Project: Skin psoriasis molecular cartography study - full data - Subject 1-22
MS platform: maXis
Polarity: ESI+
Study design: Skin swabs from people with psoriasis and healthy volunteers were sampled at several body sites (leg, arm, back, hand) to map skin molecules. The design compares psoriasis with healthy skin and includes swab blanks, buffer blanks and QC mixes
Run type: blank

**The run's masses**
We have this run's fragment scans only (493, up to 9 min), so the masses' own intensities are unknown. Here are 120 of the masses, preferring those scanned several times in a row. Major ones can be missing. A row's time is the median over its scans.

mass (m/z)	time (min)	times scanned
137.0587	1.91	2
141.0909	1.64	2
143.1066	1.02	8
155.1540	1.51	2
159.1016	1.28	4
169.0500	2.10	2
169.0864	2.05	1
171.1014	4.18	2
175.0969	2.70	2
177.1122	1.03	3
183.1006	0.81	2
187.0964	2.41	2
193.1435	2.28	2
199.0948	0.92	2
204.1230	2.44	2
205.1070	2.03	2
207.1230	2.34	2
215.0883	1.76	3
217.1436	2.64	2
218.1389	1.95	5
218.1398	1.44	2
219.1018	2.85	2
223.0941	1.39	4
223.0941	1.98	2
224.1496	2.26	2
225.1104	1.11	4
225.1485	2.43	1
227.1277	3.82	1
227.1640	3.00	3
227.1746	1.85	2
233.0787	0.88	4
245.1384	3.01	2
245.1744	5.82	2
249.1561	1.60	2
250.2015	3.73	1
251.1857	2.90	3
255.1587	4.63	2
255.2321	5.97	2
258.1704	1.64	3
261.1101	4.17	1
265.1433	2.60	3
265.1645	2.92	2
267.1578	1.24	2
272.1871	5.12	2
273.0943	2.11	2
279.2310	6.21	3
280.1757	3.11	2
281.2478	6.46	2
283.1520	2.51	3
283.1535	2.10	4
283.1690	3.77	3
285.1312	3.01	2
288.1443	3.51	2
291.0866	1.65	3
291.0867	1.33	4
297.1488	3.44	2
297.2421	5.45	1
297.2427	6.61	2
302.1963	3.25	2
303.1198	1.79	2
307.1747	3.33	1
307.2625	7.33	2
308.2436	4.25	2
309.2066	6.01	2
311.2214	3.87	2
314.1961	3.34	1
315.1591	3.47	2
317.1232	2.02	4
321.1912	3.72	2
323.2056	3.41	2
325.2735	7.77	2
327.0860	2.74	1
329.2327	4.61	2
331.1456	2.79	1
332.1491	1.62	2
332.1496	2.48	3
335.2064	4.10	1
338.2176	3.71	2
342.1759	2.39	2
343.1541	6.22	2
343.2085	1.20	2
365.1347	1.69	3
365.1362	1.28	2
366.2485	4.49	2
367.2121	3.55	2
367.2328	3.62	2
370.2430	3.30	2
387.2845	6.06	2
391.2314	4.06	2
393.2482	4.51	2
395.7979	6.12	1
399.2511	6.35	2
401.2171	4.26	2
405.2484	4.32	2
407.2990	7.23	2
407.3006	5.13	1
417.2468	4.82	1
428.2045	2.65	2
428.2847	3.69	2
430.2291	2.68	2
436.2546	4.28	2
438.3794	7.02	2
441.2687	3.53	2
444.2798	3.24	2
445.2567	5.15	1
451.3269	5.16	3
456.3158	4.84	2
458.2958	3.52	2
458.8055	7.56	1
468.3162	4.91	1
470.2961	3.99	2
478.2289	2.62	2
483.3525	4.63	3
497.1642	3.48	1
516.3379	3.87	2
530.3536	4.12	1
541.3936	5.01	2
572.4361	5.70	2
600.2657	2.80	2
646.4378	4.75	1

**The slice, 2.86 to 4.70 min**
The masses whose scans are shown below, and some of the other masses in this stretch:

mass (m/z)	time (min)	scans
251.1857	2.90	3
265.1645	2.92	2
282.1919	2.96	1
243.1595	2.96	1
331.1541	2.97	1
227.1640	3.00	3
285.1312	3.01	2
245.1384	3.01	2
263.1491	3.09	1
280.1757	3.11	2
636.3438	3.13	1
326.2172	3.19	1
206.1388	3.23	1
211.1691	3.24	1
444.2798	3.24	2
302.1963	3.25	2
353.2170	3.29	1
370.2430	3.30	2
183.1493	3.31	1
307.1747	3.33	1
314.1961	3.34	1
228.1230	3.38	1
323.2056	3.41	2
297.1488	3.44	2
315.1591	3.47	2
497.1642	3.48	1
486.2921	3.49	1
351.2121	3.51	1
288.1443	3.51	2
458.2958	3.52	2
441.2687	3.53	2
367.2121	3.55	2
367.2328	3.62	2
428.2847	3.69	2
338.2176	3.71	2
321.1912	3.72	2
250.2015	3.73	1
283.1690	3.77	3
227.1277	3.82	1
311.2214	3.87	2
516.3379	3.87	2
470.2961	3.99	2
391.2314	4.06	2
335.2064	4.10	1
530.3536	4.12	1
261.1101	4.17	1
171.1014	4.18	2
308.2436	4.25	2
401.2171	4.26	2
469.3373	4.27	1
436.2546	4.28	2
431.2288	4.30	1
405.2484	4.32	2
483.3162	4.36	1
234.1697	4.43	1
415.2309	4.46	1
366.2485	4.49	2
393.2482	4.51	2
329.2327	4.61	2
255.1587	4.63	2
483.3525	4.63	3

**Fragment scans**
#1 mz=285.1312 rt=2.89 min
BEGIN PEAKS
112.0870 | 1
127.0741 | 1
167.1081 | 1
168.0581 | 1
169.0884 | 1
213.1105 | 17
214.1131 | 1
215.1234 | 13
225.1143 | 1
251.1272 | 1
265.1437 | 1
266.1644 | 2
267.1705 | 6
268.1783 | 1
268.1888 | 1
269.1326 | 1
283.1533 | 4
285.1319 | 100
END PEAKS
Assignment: Ion formula probably C12H22NaO6+. This ion alone may not settle the call.

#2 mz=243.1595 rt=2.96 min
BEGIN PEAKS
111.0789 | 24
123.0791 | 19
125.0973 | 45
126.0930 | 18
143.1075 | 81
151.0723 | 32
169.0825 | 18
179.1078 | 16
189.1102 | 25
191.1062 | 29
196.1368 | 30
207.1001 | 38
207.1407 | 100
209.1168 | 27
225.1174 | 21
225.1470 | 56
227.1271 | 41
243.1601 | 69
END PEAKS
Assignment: Ion formula probably C13H23O4+.

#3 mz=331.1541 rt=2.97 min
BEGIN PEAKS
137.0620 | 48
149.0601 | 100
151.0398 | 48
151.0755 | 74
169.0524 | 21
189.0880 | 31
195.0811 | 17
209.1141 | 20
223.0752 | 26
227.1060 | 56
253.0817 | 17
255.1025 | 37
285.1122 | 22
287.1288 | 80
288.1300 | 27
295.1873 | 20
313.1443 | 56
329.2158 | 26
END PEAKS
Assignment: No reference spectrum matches. Formula: undetermined. Mass differences fit H2O to 313.1443, C2H6O to 285.1122.

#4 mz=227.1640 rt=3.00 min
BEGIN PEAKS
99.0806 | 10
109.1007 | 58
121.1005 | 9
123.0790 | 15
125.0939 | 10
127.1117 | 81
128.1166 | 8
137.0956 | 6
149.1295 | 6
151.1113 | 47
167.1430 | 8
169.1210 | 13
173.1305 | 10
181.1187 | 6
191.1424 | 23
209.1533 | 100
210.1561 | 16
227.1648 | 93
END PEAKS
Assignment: The ion is C13H23O3+.
Assigned peaks: 99.0806: C6H11O+ (C7H12O2 lost) | 109.1007: C8H13+ (C5H10O3 lost) | 121.1005: C9H13+ (C4H10O3 lost) | 127.1117: C8H15O+ (C5H8O2 lost) | 137.0956: C9H13O+ (C4H10O2 lost) | 151.1113: C10H15O+ (C3H8O2 lost) | 167.1430: C11H19O+ (C2H4O2 lost) | 169.1210: C10H17O2+ (C3H6O lost) | 191.1424: C13H19O+ (2 H2O lost) | 209.1533: C13H21O2+ (H2O lost) | 227.1648: C13H23O3+ (precursor)

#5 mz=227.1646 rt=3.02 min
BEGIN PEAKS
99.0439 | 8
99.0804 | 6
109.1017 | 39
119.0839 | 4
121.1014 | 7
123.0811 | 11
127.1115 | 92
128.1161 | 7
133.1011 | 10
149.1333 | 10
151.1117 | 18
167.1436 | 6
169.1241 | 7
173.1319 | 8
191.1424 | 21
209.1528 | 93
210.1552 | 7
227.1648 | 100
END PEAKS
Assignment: The ion is C13H23O3+.
Assigned peaks: 99.0439: C5H7O2+ (C8H16O lost) | 99.0804: C6H11O+ (C7H12O2 lost) | 109.1017: C8H13+ (C5H10O3 lost) | 121.1014: C9H13+ (C4H10O3 lost) | 123.0811: C8H11O+ (C5H12O2 lost) | 127.1115: C8H15O+ (C5H8O2 lost) | 133.1011: C10H13+ | 149.1333: C11H17+ (C2H6O3 lost) | 151.1117: C10H15O+ (C3H8O2 lost) | 167.1436: C11H19O+ (C2H4O2 lost) | 173.1319: C13H17+ (3 H2O lost) | 191.1424: C13H19O+ (2 H2O lost) | 209.1528: C13H21O2+ (H2O lost) | 227.1648: C13H23O3+ (precursor)

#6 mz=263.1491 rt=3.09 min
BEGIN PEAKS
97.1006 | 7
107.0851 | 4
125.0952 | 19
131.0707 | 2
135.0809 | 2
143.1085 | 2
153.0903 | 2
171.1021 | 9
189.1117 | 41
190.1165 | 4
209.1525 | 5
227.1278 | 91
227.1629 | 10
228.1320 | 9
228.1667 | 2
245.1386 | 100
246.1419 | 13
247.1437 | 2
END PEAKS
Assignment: Tentatively the lipid MG 9:1;O2 (C12H22O6, [M+H]+).
Assigned peaks: 97.1006: C7H13+ (C5H10O6 lost) | 107.0851: C8H11+ | 125.0952: C8H13O+ (C4H10O5 lost) | 171.1021: C9H15O3+ (C3H8O3 lost) | 189.1117: C9H17O4+ (C3H6O2 lost) | 227.1278: C12H19O4+ (2 H2O lost) | 245.1386: C12H21O5+ (H2O lost)

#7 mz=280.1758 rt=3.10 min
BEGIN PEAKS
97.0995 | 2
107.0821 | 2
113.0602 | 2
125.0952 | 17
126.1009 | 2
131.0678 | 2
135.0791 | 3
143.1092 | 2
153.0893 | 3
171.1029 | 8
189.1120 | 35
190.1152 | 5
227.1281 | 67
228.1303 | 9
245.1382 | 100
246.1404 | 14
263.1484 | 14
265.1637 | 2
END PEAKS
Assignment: Comes out with scan 6, and together they fit one molecule, C12H22O6, as [M+H]+ there and [M+NH4]+ here. C12H22O6, [M+NH4]+: MG 9:1;O2 or an isomer (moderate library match). Belongs to monoacylglycerol.
Assigned peaks: 125.0952: C8H13O+ | 135.0791: C9H11O+ | 227.1281: C12H19O4+ (2 H2O + NH3 lost) | 245.1382: C12H21O5+ (H2O + NH3 lost)

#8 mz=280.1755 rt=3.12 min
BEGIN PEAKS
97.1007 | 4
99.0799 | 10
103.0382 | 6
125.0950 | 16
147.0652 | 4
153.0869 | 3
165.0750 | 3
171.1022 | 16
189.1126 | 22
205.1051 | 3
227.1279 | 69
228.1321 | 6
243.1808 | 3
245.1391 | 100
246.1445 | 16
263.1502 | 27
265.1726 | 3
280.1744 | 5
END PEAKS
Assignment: Elutes with scan 6, and together they fit one molecule, C12H22O6, as [M+H]+ there and [M+NH4]+ here. Tentatively the lipid MG 9:1;O2 (C12H22O6, [M+NH4]+).
Assigned peaks: 99.0799: C6H11O+ (C6H15NO5 lost) | 103.0382: C4H7O3+ (C8H19NO3 lost) | 125.0950: C8H13O+ | 171.1022: C9H15O3+ | 189.1126: C9H17O4+ (C3H9NO2 lost) | 227.1279: C12H19O4+ (2 H2O + NH3 lost) | 245.1391: C12H21O5+ (H2O + NH3 lost) | 263.1502: C12H23O6+ (NH3 lost) | 280.1744: C12H26NO6+ (precursor)

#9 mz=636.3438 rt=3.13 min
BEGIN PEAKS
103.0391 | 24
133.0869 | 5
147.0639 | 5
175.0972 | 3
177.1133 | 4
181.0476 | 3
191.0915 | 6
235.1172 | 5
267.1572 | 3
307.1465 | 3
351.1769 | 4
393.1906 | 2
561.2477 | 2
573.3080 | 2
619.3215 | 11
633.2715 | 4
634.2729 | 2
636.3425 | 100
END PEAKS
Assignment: Ion formula probably C26H54NO16+. Likely class: Carboxylic acids and derivatives.
Assigned peaks: 103.0391: C4H7O3+ | 133.0869: C6H13O3+ | 147.0639: C6H11O4+ | 175.0972: C8H15O4+ | 177.1133: C8H17O4+ | 191.0915: C8H15O5+ | 235.1172: C10H19O6+ | 267.1572: C15H23O4+ | 307.1465: C24H19+ | 573.3080: C25H49O14+ (CH5NO2 lost) | 636.3425: C26H54NO16+ (precursor)

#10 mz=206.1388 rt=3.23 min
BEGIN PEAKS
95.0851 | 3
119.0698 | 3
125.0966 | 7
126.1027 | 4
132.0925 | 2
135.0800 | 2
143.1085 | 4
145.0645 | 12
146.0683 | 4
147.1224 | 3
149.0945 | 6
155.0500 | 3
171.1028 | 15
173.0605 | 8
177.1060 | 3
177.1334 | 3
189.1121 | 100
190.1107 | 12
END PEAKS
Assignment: Likely Azelaic acid, O=C(O)CCCCCCCC(=O)O (C9H16O4, [M+NH4]+). Likely class: Fatty Acyls.
Chance of each structure for C9H16O4 [M+NH4]+: Azelaic acid, O=C(O)CCCCCCCC(=O)O, p=0.83 | none of these, p=0.17
Assigned peaks: 125.0966: C8H13O+ | 171.1028: C9H15O3+ (H2O + NH3 lost) | 189.1121: C9H17O4+ (NH3 lost)

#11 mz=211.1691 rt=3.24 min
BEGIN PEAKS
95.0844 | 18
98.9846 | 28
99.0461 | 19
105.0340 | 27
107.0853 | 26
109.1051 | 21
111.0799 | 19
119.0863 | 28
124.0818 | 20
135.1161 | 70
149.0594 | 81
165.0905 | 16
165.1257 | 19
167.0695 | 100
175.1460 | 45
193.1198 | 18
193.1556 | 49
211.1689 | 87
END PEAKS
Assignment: Ion formula probably C13H23O2+.

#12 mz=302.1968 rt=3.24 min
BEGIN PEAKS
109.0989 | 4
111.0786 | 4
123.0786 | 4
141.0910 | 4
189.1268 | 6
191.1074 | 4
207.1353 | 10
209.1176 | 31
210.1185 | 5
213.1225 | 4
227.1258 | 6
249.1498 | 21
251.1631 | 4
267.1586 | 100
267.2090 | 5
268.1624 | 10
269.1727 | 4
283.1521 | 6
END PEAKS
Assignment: Ion C15H28NO5+, likely [M+NH4]+ of C15H24O5; structure open.
Assigned peaks: 141.0910: C8H13O2+ (C7H15NO3 lost) | 189.1268: C13H17O+ | 191.1074: C12H15O2+ | 209.1176: C12H17O3+ | 227.1258: C12H19O4+ (C3H9NO lost) | 249.1498: C15H21O3+ (2 H2O + NH3 lost) | 267.1586: C15H23O4+ (H2O + NH3 lost)

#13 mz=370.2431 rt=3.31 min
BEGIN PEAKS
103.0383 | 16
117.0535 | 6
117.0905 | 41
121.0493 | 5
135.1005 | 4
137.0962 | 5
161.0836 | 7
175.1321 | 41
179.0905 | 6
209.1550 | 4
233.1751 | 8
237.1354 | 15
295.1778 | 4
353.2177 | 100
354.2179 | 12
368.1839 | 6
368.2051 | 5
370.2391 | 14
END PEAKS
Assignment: Ion C16H36NO8+, likely [M+NH4]+ of C16H32O8; structure open.
Assigned peaks: 103.0383: C4H7O3+ | 117.0535: C5H9O3+ | 117.0905: C6H13O2+ | 121.0493: C4H9O4+ | 135.1005: C6H15O3+ | 137.0962: C9H13O+ | 175.1321: C9H19O3+ (C7H17NO5 lost) | 179.0905: C7H15O5+ (C9H21NO3 lost) | 209.1550: C13H21O2+ | 233.1751: C12H25O4+ (C4H11NO4 lost) | 237.1354: C13H19NO3+• | 353.2177: C16H33O8+ (NH3 lost) | 370.2391: C16H36NO8+ (precursor)

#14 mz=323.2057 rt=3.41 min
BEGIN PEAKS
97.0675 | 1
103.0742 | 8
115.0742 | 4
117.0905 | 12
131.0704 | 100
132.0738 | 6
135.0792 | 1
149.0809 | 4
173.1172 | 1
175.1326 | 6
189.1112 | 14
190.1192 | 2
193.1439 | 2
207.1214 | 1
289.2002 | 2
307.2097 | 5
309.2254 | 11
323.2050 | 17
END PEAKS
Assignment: Ion C15H31O7+, likely [M+H]+ of C15H30O7; structure open.
Chance of each structure for C15H30O7 [M+H]+: CC(O)COC(C)COC(C)COC(C)COC(C)C(=O)O (in silico), p=0.15 | CC(O)COC(C)COC(C)COC(C)COCCC(=O)O, p=0.03 | none of these, p=0.82
Assigned peaks: 103.0742: C5H11O2+ | 115.0742: C6H11O2+ | 117.0905: C6H13O2+ | 131.0704: C6H11O3+ (C9H20O4 lost) | 175.1326: C9H19O3+ (C6H12O4 lost) | 189.1112: C9H17O4+ (C6H14O3 lost) | 323.2050: C15H31O7+ (precursor)

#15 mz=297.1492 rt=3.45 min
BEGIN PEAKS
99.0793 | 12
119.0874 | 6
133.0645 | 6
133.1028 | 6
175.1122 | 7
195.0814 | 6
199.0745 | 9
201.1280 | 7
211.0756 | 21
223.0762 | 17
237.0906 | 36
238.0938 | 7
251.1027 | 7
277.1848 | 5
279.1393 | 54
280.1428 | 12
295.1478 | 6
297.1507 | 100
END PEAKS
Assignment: The ion is C19H21O3+.
Assigned peaks: 99.0793: C6H11O+ (C13H10O2 lost) | 133.0645: C9H9O+ (C10H12O2 lost) | 175.1122: C12H15O+ (C7H6O2 lost) | 195.0814: C14H11O+ (C5H10O2 lost) | 199.0745: C13H11O2+ (C6H10O lost) | 201.1280: C14H17O+ (C5H4O2 lost) | 211.0756: C14H11O2+ (C5H10O lost) | 223.0762: C15H11O2+ (C4H10O lost) | 237.0906: C16H13O2+ (C3H8O lost) | 279.1393: C19H19O2+ (H2O lost)

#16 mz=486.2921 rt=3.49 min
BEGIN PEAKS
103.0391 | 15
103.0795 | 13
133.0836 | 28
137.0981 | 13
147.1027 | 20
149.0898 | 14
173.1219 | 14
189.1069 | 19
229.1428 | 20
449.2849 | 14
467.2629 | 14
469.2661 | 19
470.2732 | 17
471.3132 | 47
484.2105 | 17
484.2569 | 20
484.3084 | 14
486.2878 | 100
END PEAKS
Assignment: The ion is C21H44NO11+. This scan alone may not settle the call.

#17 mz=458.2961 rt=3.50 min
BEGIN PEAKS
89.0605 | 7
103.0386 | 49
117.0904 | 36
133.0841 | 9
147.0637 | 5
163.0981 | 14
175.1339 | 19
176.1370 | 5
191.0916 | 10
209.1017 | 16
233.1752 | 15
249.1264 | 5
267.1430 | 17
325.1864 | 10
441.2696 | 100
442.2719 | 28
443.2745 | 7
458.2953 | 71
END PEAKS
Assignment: Ion C20H44NO10+, likely [M+NH4]+ of C20H40O10; structure open.
Assigned peaks: 89.0605: C4H9O2+ | 103.0386: C4H7O3+ | 117.0904: C6H13O2+ | 163.0981: C10H13NO+• | 175.1339: C9H19O3+ | 191.0916: C8H15O5+ | 209.1017: C8H17O6+ | 233.1752: C12H25O4+ | 249.1264: C18H17O+ | 267.1430: C11H23O7+ (C9H21NO3 lost) | 325.1864: C14H29O8+ (C6H15NO2 lost) | 441.2696: C20H41O10+ (NH3 lost) | 458.2953: C20H44NO10+ (precursor)

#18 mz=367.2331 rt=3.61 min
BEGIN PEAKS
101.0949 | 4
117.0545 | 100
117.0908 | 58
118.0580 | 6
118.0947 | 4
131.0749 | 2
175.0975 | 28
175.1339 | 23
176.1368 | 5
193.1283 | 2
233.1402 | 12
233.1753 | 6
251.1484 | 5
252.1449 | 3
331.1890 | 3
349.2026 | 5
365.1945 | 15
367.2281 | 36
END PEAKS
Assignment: Ion C17H35O8+, likely [M+H]+ of C17H34O8; structure open.
Chance of each structure for C17H34O8 [M+H]+: CC(CO)OCC(C)OCC(C)OCC(C)OCC(C)OCC(=O)O (in silico), p=0.09 | CC(O)COC(C)COC(C)COC(C)COC(C)COCC(=O)O (in silico), p=0.07 | none of these, p=0.84
Assigned peaks: 117.0545: C5H9O3+ | 117.0908: C6H13O2+ | 175.0975: C8H15O4+ (C9H20O4 lost) | 175.1339: C9H19O3+ (C8H16O5 lost) | 233.1753: C12H25O4+ (C5H10O4 lost) | 251.1484: C11H23O6+ (C6H12O2 lost) | 367.2281: C17H35O8+ (precursor)

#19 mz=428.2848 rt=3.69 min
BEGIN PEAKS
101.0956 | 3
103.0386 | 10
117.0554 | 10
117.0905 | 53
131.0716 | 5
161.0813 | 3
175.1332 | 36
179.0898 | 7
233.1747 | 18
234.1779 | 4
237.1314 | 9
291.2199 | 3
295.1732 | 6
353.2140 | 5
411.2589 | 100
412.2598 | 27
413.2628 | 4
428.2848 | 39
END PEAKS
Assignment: Ion C19H42NO9+, likely [M+NH4]+ of C19H38O9; structure open.
Assigned peaks: 103.0386: C4H7O3+ | 117.0554: C5H9O3+ | 117.0905: C6H13O2+ | 175.1332: C9H19O3+ | 233.1747: C12H25O4+ (C7H17NO5 lost) | 237.1314: C10H21O6+ (C9H21NO3 lost) | 295.1732: C13H27O7+ (C6H15NO2 lost) | 353.2140: C16H33O8+ (C3H9NO lost) | 411.2589: C19H39O9+ (NH3 lost) | 428.2848: C19H42NO9+ (precursor)

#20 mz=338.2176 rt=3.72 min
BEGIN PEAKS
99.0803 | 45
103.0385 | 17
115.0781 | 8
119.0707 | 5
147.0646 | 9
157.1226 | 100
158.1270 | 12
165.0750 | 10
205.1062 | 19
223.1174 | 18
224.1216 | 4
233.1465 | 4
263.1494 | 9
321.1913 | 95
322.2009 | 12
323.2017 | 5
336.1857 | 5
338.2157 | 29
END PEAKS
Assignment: Ion C15H32NO7+, likely [M+NH4]+ of C15H28O7; structure open.
Assigned peaks: 99.0803: C6H11O+ | 103.0385: C4H7O3+ | 119.0707: C5H11O3+ | 147.0646: C6H11O4+ (C9H21NO3 lost) | 157.1226: C9H17O2+ (C6H15NO5 lost) | 165.0750: C6H13O5+ (C9H19NO2 lost) | 205.1062: C9H17O5+ (C6H15NO2 lost) | 223.1174: C9H19O6+ (C6H13NO lost) | 263.1494: C12H23O6+ (C3H9NO lost) | 321.1913: C15H29O7+ (NH3 lost) | 338.2157: C15H32NO7+ (precursor)

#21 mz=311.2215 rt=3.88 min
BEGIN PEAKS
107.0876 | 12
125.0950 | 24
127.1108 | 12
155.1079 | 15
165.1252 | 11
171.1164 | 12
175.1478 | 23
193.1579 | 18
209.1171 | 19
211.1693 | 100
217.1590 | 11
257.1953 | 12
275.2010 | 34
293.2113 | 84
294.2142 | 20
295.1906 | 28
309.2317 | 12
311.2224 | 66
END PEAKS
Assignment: The ion is C18H31O4+.
Assigned peaks: 125.0950: C8H13O+ (C10H18O3 lost) | 127.1108: C8H15O+ (C10H16O3 lost) | 171.1164: C13H15+ | 175.1478: C13H19+ (C5H12O4 lost) | 193.1579: C13H21O+ (C5H10O3 lost) | 209.1171: C12H17O3+ (C6H14O lost) | 211.1693: C13H23O2+ (C5H8O2 lost) | 217.1590: C15H21O+ | 275.2010: C18H27O2+ (2 H2O lost) | 293.2113: C18H29O3+ (H2O lost) | 295.1906: C17H27O4+ (CH4 lost) | 311.2224: C18H31O4+ (precursor)

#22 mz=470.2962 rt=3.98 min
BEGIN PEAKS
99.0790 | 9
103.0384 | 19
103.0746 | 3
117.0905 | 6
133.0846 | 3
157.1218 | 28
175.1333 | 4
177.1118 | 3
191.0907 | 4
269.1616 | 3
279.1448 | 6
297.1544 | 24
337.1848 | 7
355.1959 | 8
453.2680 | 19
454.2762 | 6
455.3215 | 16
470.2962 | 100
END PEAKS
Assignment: Ion C21H44NO10+, likely [M+NH4]+ of C21H40O10; structure open.
Chance of each structure for C21H40O10 [M+NH4]+: C=CCOCC(C)OCC(C)OCCOCCOCCOCCOCCOCC(=O)O (in silico), p=0.14 | none of these, p=0.86
Assigned peaks: 103.0384: C4H7O3+ | 103.0746: C5H11O2+ | 117.0905: C6H13O2+ | 133.0846: C6H13O3+ | 157.1218: C9H17O2+ | 175.1333: C9H19O3+ | 177.1118: C8H17O4+ | 191.0907: C8H15O5+ | 279.1448: C12H23O7+ (C9H21NO3 lost) | 297.1544: C12H25O8+ (C9H19NO2 lost) | 337.1848: C15H29O8+ (C6H15NO2 lost) | 355.1959: C15H31O9+ (C6H13NO lost) | 453.2680: C21H41O10+ (NH3 lost) | 470.2962: C21H44NO10+ (precursor)

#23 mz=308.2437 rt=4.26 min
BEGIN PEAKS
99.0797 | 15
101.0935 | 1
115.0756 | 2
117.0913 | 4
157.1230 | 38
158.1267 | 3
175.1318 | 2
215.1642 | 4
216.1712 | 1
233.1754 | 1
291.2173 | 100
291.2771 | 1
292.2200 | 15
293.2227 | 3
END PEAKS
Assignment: Ion C15H34NO5+, likely [M+NH4]+ of C15H30O5; structure open.
Chance of each structure for C15H30O5 [M+NH4]+: C=CCOCC(C)OCC(C)OCC(C)OCC(C)O, p=0.14 | none of these, p=0.86
Assigned peaks: 99.0797: C6H11O+ | 157.1230: C9H17O2+ | 291.2173: C15H31O5+ (NH3 lost)

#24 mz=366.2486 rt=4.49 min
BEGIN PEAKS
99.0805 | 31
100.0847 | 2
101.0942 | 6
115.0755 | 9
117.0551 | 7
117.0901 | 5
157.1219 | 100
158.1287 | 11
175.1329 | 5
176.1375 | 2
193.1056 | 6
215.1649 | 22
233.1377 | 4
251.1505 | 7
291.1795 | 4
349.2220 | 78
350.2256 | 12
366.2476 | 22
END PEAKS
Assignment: Ion C17H36NO7+, likely [M+NH4]+ of C17H32O7; structure open.
Assigned peaks: 99.0805: C6H11O+ | 115.0755: C6H11O2+ | 117.0551: C5H9O3+ | 117.0901: C6H13O2+ | 157.1219: C9H17O2+ | 175.1329: C9H19O3+ (C8H17NO4 lost) | 193.1056: C8H17O5+ (C9H19NO2 lost) | 215.1649: C12H23O3+ (C5H13NO4 lost) | 251.1505: C11H23O6+ (C6H13NO lost) | 291.1795: C14H27O6+ (C3H9NO lost) | 349.2220: C17H33O7+ (NH3 lost) | 366.2476: C17H36NO7+ (precursor)

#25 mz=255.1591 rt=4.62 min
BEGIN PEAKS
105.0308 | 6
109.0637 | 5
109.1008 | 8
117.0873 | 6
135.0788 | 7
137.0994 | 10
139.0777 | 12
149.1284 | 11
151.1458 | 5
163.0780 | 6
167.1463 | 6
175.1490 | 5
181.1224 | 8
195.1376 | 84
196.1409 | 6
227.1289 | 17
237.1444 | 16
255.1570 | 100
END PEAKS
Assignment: The ion is C14H23O4+.
Assigned peaks: 109.0637: C7H9O+ (C7H14O3 lost) | 109.1008: C8H13+ (C6H10O4 lost) | 175.1490: C13H19+ (CH4O4 lost) | 181.1224: C11H17O2+ (C3H6O2 lost) | 195.1376: C12H19O2+ (C2H4O2 lost) | 227.1289: C12H19O4+ (C2H4 lost) | 255.1570: C14H23O4+ (precursor)

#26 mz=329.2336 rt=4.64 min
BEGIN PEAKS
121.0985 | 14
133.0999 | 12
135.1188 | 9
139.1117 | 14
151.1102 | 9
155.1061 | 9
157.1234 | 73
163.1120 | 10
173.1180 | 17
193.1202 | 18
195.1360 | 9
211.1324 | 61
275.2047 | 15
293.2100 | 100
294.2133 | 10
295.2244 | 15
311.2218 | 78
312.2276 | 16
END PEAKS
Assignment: Ion C18H33O5+, likely [M+H]+ of C18H32O5; structure open.
Assigned peaks: 133.0999: C10H13+ | 139.1117: C9H15O+ (C9H18O4 lost) | 155.1061: C9H15O2+ (C9H18O3 lost) | 163.1120: C11H15O+ | 173.1180: C9H17O3+ (C9H16O2 lost) | 211.1324: C12H19O3+ (C6H14O2 lost) | 293.2100: C18H29O3+ (2 H2O lost) | 311.2218: C18H31O4+ (H2O lost)

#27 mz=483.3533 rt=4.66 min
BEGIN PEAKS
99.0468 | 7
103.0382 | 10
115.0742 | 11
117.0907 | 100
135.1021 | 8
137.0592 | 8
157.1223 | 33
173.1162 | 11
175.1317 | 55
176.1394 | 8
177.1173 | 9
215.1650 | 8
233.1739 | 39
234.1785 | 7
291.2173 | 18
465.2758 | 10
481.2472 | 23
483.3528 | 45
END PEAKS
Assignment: Likely PPG (8), CC(O)COC(C)COC(C)COC(C)COC(C)COC(C)COC(C)COC(C)CO (C24H50O9, [M+H]+). Likely class: Organooxygen compounds.
Chance of each structure for C24H50O9 [M+H]+: PPG (8), CC(O)COC(C)COC(C)COC(C)COC(C)COC(C)COC(C)COC(C)CO, p=0.83 | CC(O)COC(C)COC(C)COC(C)COCC(C)OCC(C)OCC(C)OCC(C)O, p=0.05 | none of these, p=0.12
Assigned peaks: 103.0382: C4H7O3+ | 115.0742: C6H11O2+ | 117.0907: C6H13O2+ | 135.1021: C6H15O3+ | 137.0592: C8H9O2+ | 157.1223: C9H17O2+ | 173.1162: C9H17O3+ | 175.1317: C9H19O3+ | 215.1650: C12H23O3+ | 233.1739: C12H25O4+ | 291.2173: C15H31O5+ (C9H20O4 lost) | 483.3528: C24H51O9+ (precursor)

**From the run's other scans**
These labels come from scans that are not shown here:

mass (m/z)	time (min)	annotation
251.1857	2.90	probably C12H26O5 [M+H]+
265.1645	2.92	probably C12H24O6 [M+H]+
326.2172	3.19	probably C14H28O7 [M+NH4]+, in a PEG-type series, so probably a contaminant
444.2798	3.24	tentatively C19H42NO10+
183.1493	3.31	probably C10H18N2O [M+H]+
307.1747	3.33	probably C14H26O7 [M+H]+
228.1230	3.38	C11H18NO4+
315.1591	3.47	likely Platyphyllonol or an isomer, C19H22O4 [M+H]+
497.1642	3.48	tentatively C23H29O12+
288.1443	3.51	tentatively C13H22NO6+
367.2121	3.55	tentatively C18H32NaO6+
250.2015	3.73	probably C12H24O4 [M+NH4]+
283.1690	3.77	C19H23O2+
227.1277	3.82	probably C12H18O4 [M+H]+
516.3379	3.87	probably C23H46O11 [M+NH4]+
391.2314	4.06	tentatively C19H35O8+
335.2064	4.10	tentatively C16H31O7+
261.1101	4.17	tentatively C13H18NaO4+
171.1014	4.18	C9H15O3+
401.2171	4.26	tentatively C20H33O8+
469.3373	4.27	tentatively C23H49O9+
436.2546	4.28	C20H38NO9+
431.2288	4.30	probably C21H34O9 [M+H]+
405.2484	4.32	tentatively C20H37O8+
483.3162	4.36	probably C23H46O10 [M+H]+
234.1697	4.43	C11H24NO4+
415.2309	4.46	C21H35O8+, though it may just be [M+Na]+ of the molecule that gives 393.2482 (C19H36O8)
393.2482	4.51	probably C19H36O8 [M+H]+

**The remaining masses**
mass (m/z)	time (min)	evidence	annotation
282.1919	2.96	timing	probably [M+NH4]+ of the molecule that gives 265.1645 (C12H24O6)
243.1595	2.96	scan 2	tentatively C13H23O4+
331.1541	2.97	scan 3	unknown
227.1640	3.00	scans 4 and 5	C13H23O3+
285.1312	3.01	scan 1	tentatively C12H22NaO6+
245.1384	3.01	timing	probably [M+H-H2O]+ of the molecule that gives 263.1491 (tentatively MG 9:1;O2)
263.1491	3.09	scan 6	tentatively MG 9:1;O2, C12H22O6 [M+H]+
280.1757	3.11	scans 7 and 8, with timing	probably [M+NH4]+ of the molecule that gives 263.1491 (tentatively MG 9:1;O2)
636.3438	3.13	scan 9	tentatively C26H54NO16+
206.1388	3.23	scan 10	likely Azelaic acid, C9H16O4 [M+NH4]+
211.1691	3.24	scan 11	tentatively C13H23O2+
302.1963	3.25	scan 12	probably C15H24O5 [M+NH4]+
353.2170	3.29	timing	probably [M+H]+ of the molecule that gives 370.2430 (C16H32O8), in a PEG-type series, so probably a contaminant
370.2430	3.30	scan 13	probably C16H32O8 [M+NH4]+, in a PEG-type series, so probably a contaminant
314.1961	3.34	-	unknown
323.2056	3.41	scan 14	probably C15H30O7 [M+H]+
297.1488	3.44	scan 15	C19H21O3+
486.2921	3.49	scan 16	probably C21H44NO11+
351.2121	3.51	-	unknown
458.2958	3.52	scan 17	probably C20H40O10 [M+NH4]+, in a PEG-type series, so probably a contaminant
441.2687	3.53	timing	probably [M+H]+ of the molecule that gives 458.2958 (C20H40O10), in a PEG-type series, so probably a contaminant
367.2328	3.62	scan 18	probably C17H34O8 [M+H]+
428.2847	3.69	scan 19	probably C19H38O9 [M+NH4]+
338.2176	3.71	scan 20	probably C15H28O7 [M+NH4]+
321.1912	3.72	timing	probably [M+H]+ of the molecule that gives 338.2176 (C15H28O7)
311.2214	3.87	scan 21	C18H31O4+
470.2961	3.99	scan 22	probably C21H40O10 [M+NH4]+
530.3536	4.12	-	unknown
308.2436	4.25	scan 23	probably C15H30O5 [M+NH4]+
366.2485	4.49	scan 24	probably C17H32O7 [M+NH4]+
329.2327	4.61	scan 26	probably C18H32O5 [M+H]+
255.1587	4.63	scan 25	C14H23O4+
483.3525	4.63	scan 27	likely PPG (8), C24H50O9 [M+H]+, usually a lab contaminant

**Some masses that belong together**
- At 2.92 min, 2 masses probably come from one molecule, C12H24O6: 265.1645 [M+H]+ and 282.1919 [M+NH4]+.
- At 3.09 min, 3 masses probably come from one molecule, tentatively MG 9:1;O2 (C12H22O6): 263.1491 [M+H]+, 280.1757 [M+NH4]+ and 245.1384 [M+H-H2O]+.
- At 3.30 min, 2 masses probably come from one molecule, C16H32O8, in a PEG-type series, so probably a contaminant: 370.2430 [M+NH4]+ and 353.2170 [M+H]+.
- At 3.52 min, 2 masses probably come from one molecule, C20H40O10, in a PEG-type series, so probably a contaminant: 458.2958 [M+NH4]+ and 441.2687 [M+H]+.
- At 3.71 min, 2 masses probably come from one molecule, C15H28O7: 338.2176 [M+NH4]+ and 321.1912 [M+H]+.